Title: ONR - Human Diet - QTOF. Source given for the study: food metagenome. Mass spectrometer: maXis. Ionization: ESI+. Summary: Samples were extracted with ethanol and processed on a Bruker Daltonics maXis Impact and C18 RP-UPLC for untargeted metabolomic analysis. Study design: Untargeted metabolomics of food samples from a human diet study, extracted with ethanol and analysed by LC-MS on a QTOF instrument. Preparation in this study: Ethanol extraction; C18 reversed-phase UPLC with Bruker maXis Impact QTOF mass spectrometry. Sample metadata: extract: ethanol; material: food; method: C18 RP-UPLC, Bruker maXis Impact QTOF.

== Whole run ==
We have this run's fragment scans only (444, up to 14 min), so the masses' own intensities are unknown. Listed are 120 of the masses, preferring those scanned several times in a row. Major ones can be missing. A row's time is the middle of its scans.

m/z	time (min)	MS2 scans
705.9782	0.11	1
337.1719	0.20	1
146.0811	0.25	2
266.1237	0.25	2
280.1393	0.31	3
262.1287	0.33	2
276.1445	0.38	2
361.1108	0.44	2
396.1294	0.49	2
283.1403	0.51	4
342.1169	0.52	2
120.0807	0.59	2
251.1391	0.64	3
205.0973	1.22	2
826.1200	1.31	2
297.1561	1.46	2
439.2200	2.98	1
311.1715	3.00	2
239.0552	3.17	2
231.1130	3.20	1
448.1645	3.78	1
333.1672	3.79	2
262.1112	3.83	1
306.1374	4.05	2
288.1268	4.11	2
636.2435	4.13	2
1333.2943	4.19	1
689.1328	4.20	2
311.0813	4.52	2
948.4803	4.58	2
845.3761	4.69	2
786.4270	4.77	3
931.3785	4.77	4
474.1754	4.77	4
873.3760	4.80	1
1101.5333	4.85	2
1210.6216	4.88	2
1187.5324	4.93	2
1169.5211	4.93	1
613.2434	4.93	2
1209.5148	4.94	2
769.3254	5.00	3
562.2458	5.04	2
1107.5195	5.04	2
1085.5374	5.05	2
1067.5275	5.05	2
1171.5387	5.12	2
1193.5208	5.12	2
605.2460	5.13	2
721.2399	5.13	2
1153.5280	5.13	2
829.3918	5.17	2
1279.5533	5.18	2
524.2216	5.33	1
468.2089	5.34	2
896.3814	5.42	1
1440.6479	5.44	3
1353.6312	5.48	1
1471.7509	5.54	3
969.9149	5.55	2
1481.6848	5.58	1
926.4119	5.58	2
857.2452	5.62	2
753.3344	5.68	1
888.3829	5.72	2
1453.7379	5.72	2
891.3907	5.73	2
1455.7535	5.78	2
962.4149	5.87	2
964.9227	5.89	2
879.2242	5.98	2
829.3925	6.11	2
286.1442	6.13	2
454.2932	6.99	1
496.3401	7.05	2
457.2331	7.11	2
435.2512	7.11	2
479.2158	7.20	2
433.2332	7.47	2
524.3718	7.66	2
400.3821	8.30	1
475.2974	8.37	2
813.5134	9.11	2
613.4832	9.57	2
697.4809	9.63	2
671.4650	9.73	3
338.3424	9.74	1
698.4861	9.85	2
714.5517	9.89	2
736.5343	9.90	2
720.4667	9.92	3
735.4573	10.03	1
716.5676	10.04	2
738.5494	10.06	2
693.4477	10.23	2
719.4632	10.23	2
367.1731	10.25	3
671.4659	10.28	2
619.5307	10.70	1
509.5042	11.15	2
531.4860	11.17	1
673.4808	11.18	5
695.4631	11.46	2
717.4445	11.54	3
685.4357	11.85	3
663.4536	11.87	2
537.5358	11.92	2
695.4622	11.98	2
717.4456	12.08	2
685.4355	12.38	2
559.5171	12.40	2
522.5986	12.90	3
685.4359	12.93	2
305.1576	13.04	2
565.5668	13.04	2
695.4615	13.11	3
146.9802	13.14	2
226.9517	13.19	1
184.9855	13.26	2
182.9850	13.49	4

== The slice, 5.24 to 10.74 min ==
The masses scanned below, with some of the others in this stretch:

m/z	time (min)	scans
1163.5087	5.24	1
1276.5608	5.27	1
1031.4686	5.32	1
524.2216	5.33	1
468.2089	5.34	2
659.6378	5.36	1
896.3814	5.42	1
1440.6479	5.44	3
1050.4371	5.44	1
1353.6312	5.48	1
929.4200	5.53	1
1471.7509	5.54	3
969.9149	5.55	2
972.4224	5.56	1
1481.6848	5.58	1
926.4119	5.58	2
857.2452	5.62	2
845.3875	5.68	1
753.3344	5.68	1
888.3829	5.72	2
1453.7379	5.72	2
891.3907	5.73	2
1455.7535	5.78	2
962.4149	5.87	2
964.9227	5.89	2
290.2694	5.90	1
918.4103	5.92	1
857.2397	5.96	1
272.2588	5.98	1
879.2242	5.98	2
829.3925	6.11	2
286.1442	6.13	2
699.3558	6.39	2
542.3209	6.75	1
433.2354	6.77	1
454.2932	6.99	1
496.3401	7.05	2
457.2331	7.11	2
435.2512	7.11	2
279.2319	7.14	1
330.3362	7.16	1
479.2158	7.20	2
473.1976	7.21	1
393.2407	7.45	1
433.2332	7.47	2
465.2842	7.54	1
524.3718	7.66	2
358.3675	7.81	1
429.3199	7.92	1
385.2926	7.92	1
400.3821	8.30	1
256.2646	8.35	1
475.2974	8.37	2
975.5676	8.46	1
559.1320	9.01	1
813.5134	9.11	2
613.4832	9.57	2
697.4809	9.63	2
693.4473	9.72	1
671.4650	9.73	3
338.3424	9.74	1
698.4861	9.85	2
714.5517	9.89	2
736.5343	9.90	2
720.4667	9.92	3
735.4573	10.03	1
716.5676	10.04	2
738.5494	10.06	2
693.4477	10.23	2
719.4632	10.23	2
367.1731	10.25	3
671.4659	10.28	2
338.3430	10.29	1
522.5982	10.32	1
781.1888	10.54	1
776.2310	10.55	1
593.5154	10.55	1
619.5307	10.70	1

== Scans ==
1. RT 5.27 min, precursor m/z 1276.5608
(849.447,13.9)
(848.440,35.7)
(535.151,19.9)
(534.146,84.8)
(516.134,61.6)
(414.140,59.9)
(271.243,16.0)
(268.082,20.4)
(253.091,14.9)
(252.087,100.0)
Unknown.

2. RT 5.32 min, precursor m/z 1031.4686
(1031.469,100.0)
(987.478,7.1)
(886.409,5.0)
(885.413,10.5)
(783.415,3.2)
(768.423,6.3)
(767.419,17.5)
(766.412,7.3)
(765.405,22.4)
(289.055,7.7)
Neutral losses: CO2 to 987.478, C6H10O4 to 885.413.

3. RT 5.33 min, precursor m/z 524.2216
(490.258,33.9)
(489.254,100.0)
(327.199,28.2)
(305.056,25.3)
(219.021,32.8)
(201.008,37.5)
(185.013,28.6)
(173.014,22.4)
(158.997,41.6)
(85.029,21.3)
Unknown.

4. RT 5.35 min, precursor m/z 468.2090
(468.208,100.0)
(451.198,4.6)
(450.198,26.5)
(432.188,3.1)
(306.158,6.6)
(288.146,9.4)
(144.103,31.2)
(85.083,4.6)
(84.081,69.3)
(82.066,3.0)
Best ion formula, uncertain: C19H34NO12+.
Fragment ions:
  84.081 C5H10N+
  144.103 C7H14NO2+
  432.188 C19H30NO10+ (loss of 2 H2O)
  450.198 C19H32NO11+ (loss of H2O)
  468.208 C19H34NO12+ (precursor)

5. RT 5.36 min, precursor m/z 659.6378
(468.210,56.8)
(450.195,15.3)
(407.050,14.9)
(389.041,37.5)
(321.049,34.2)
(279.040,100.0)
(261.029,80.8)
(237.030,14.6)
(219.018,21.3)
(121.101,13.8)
Small ions: 121.101 C9H13+.

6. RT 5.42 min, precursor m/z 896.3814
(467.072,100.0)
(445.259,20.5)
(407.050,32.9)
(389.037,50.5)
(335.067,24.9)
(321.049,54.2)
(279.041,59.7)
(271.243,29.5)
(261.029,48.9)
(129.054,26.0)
Small ions: 129.054 C6H9O3+.

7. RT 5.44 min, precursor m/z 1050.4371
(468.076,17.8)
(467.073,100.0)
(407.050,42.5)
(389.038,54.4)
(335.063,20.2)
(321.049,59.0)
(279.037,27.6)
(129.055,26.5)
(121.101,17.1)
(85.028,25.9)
Small ions: 129.055 C6H9O3+, 121.101 C9H13+, 85.028 C4H5O2+.

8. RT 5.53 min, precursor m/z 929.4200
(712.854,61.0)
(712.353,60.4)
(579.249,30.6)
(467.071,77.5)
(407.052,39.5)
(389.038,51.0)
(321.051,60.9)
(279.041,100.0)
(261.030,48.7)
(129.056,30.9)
Not annotated.

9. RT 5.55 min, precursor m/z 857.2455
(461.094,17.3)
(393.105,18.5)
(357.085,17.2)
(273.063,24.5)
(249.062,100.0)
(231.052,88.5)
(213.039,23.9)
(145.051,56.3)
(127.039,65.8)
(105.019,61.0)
Small ions: 145.051 C7H5N4+, 127.039 C6H7O3+, 105.019 C3H5O4+.

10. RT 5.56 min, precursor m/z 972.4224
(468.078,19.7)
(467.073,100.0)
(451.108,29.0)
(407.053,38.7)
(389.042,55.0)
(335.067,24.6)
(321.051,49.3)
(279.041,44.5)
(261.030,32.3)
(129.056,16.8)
Unknown.

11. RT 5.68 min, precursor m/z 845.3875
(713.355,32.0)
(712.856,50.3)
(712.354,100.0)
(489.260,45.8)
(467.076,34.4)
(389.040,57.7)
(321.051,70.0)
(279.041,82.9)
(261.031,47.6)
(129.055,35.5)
No annotation.

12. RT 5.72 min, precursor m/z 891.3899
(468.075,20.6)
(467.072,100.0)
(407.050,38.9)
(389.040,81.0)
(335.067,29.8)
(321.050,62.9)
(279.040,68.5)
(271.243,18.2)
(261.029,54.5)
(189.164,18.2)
No confident match or formula.

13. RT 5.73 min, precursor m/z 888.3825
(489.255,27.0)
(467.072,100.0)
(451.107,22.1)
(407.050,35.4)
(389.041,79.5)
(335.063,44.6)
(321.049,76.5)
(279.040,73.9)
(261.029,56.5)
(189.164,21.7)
No annotation.

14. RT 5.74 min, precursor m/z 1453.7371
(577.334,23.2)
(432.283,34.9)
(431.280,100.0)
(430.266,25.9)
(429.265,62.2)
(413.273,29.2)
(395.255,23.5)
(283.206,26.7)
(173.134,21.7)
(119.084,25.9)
No annotation.

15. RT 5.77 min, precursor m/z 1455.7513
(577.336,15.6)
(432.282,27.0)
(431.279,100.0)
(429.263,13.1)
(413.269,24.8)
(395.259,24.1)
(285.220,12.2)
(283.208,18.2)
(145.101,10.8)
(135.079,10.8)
Small ions: 145.101 C11H13+.

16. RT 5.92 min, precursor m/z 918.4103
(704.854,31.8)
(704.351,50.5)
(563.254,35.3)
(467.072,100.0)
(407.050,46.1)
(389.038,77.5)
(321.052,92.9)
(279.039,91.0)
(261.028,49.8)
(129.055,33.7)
Small ions: 129.055 C6H9O3+.

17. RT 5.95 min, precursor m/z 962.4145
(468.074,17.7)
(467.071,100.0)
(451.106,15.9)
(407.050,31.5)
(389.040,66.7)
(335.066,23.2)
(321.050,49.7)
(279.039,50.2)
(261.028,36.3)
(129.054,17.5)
Unknown.

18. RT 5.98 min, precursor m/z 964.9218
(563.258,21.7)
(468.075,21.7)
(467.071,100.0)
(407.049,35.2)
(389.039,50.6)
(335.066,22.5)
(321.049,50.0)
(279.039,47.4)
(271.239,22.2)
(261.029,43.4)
Not annotated.

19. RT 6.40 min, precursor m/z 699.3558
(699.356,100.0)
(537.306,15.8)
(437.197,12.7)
Best ion formula, uncertain: C33H56NaO14+. This scan alone may not settle the call.
Fragment ions:
  537.306 C29H45O9+
  699.356 C33H56NaO14+ (precursor)

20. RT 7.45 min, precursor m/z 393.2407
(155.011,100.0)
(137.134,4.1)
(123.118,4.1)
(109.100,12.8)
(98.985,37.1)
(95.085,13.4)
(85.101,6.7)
Small ions: 95.085 C7H11+, 85.101 C6H13+.

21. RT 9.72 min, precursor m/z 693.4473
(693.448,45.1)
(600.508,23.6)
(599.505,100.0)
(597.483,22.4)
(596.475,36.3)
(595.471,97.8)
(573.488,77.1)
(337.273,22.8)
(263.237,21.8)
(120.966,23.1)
Best ion formula, uncertain: C37H67NaO8P+.

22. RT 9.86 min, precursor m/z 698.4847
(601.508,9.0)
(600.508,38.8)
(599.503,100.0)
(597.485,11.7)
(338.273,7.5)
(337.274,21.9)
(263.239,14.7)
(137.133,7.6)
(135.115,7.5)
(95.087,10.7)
Probably PA 36:4, C39H69O8P, as [M+H]+. What was isolated is the M+1 isotope of that ion.

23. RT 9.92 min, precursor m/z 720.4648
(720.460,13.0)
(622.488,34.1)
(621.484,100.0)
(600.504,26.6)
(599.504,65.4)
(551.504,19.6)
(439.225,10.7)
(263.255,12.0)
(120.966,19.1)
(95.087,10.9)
Unknown.

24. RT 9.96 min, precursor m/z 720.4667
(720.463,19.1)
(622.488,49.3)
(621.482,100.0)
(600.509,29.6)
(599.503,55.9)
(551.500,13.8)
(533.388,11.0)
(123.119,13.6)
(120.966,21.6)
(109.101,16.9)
Small ions: 109.101 C8H13+.

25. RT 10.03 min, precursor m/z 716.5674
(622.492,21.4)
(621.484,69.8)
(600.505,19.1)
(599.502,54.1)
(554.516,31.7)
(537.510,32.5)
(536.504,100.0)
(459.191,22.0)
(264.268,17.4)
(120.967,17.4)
C40H78NO9+; most likely C40H77NO9 as [M+H]+. No structure assigned.

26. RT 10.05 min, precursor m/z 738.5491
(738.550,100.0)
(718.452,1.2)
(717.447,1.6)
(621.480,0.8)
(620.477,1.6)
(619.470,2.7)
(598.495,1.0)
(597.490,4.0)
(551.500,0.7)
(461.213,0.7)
Appears at about the same time as scan 25, and together they fit one molecule, C40H77NO9, as [M+H]+ there and [M+Na]+ here. The ion is then C40H77NNaO9+.
Fragment ions:
  551.500 C33H68NaO4+
  597.490 C39H65O4+
  738.550 C40H77NNaO9+ (precursor)

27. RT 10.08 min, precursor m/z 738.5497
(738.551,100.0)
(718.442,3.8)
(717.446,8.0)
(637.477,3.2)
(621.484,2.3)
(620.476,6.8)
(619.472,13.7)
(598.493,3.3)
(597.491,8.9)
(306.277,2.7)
Comes out with scan 25, and the two masses fit one molecule, C40H77NO9, as [M+H]+ there and [M+Na]+ here. So this ion is probably C40H77NNaO9+.
Fragment ions:
  306.277 C18H37NNaO+
  738.551 C40H77NNaO9+ (precursor)

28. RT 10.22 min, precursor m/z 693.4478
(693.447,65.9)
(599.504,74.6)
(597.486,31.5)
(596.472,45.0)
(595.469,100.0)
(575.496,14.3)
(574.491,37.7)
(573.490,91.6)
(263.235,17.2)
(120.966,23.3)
The ion is C37H67NaO8P+. This ion alone may not settle the call.

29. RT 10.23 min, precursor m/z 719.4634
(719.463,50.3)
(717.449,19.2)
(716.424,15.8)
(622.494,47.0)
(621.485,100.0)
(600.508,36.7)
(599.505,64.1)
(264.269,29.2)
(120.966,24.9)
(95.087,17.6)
The ion is C39H69NaO8P+. This ion alone may not settle the call.

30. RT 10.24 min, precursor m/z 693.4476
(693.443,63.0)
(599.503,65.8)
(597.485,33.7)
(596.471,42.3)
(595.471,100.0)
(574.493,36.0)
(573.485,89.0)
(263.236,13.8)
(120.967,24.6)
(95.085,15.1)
C37H67NaO8P+; most likely C37H67O8P as [M+Na]+. No structure assigned.
Fragment ions:
  95.085 C7H11+
  263.236 C18H31O+
  573.485 C35H66NaO4+
  595.471 C37H64NaO4+ (loss of H3PO4)
  597.485 C37H66NaO4+ (loss of HO4P)
  693.443 C37H67NaO8P+ (precursor)

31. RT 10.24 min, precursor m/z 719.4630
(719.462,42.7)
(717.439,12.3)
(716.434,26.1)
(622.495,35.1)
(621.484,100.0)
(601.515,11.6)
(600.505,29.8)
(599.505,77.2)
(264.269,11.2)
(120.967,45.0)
The ion is C39H69NaO8P+. This ion alone may not settle the call.

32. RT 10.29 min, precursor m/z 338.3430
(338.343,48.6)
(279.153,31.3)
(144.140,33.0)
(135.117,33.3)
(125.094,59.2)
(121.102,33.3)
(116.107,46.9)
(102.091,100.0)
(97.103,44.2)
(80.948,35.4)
The ion is C22H44NO+. This scan alone may not settle the call.

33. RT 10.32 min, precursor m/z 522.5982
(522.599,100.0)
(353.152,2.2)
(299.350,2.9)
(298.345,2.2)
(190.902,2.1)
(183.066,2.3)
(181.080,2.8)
Best ion formula, uncertain: C36H76N+.

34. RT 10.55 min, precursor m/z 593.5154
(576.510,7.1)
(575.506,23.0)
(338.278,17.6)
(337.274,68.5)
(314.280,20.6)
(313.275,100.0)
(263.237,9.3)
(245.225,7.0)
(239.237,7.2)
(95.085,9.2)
The ion is C37H69O5+.

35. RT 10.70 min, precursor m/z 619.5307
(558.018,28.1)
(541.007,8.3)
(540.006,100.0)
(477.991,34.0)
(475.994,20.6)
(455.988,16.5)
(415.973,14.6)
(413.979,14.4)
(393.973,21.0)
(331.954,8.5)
Best ion formula, uncertain: C39H71O5+. Some main peaks are unassigned, so the spectrum may be mixed.

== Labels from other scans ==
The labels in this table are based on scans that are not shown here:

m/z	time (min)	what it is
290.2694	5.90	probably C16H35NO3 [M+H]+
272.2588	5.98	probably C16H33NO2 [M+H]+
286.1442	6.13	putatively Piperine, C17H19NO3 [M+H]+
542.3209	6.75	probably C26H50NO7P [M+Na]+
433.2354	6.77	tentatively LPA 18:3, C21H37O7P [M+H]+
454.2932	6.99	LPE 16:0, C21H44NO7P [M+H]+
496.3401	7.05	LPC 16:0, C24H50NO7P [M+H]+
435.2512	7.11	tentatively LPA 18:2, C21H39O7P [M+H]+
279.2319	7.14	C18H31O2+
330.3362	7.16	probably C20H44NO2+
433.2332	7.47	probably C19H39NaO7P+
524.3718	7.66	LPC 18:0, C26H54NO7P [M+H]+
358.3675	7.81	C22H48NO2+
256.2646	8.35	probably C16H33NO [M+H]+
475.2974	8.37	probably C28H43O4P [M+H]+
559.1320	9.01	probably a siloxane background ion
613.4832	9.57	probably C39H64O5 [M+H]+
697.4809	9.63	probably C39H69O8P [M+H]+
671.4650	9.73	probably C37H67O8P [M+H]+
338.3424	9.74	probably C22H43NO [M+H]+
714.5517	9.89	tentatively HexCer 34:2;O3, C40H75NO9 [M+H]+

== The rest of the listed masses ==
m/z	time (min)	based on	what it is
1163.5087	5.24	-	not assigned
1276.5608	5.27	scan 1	not assigned
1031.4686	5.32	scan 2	not assigned
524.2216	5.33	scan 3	not assigned
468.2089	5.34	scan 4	tentatively C19H34NO12+
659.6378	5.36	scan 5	not assigned
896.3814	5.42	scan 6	not assigned
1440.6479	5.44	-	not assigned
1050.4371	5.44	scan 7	not assigned
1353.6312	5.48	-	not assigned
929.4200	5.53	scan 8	not assigned
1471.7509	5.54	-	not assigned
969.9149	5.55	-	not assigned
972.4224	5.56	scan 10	not assigned
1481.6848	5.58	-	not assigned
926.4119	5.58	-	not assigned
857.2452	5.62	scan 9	not assigned
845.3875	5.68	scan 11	not assigned
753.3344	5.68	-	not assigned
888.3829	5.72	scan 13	not assigned
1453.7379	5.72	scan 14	not assigned
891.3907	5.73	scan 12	not assigned
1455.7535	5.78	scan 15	not assigned
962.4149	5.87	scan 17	not assigned
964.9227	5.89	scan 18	not assigned
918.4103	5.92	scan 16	not assigned
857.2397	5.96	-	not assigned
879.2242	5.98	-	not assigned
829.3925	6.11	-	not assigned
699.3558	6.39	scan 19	tentatively C33H56NaO14+
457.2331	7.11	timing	probably [M+Na]+ of the molecule that gives 435.2512 (tentatively LPA 18:2)
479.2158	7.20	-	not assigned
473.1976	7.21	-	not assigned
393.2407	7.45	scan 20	not assigned
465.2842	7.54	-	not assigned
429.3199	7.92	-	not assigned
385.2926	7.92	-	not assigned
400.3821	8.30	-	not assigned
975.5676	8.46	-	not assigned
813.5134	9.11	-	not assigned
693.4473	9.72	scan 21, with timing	probably [M+Na]+ of the molecule that gives 671.4650 (C37H67O8P)
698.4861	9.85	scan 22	perhaps an isotope peak of C39H70O8P+
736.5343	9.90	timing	probably [M+Na]+ of the molecule that gives 714.5517 (tentatively HexCer 34:2;O3)
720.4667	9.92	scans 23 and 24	not assigned
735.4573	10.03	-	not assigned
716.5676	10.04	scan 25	probably C40H77NO9 [M+H]+
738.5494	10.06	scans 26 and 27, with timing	probably [M+Na]+ of the molecule that gives 716.5676 (C40H77NO9)
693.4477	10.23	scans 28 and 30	probably C37H67O8P [M+Na]+
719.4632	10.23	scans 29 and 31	probably C39H69NaO8P+
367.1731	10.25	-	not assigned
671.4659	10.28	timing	probably [M+H]+ of the molecule that gives 693.4477 (C37H67O8P)
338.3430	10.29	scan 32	probably C22H44NO+
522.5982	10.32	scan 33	tentatively C36H76N+
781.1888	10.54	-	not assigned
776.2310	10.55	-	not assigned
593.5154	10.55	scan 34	probably C37H69O5+
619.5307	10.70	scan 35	tentatively C39H71O5+ (the spectrum may be mixed)

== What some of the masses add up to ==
- At 7.11 min, 2 masses probably come from one molecule, tentatively LPA 18:2 (C21H39O7P): 435.2512 [M+H]+ and 457.2331 [M+Na]+.
- At 9.73 min, 2 masses probably come from one molecule, C37H67O8P: 671.4650 [M+H]+ and 693.4473 [M+Na]+.
- At 9.89 min, 2 masses probably come from one molecule, tentatively HexCer 34:2;O3 (C40H75NO9): 714.5517 [M+H]+ and 736.5343 [M+Na]+.
- At 10.04 min, 2 masses probably come from one molecule, C40H77NO9: 716.5676 [M+H]+ and 738.5494 [M+Na]+.
- At 10.23 min, 2 masses probably come from one molecule, C37H67O8P: 693.4477 [M+Na]+ and 671.4659 [M+H]+.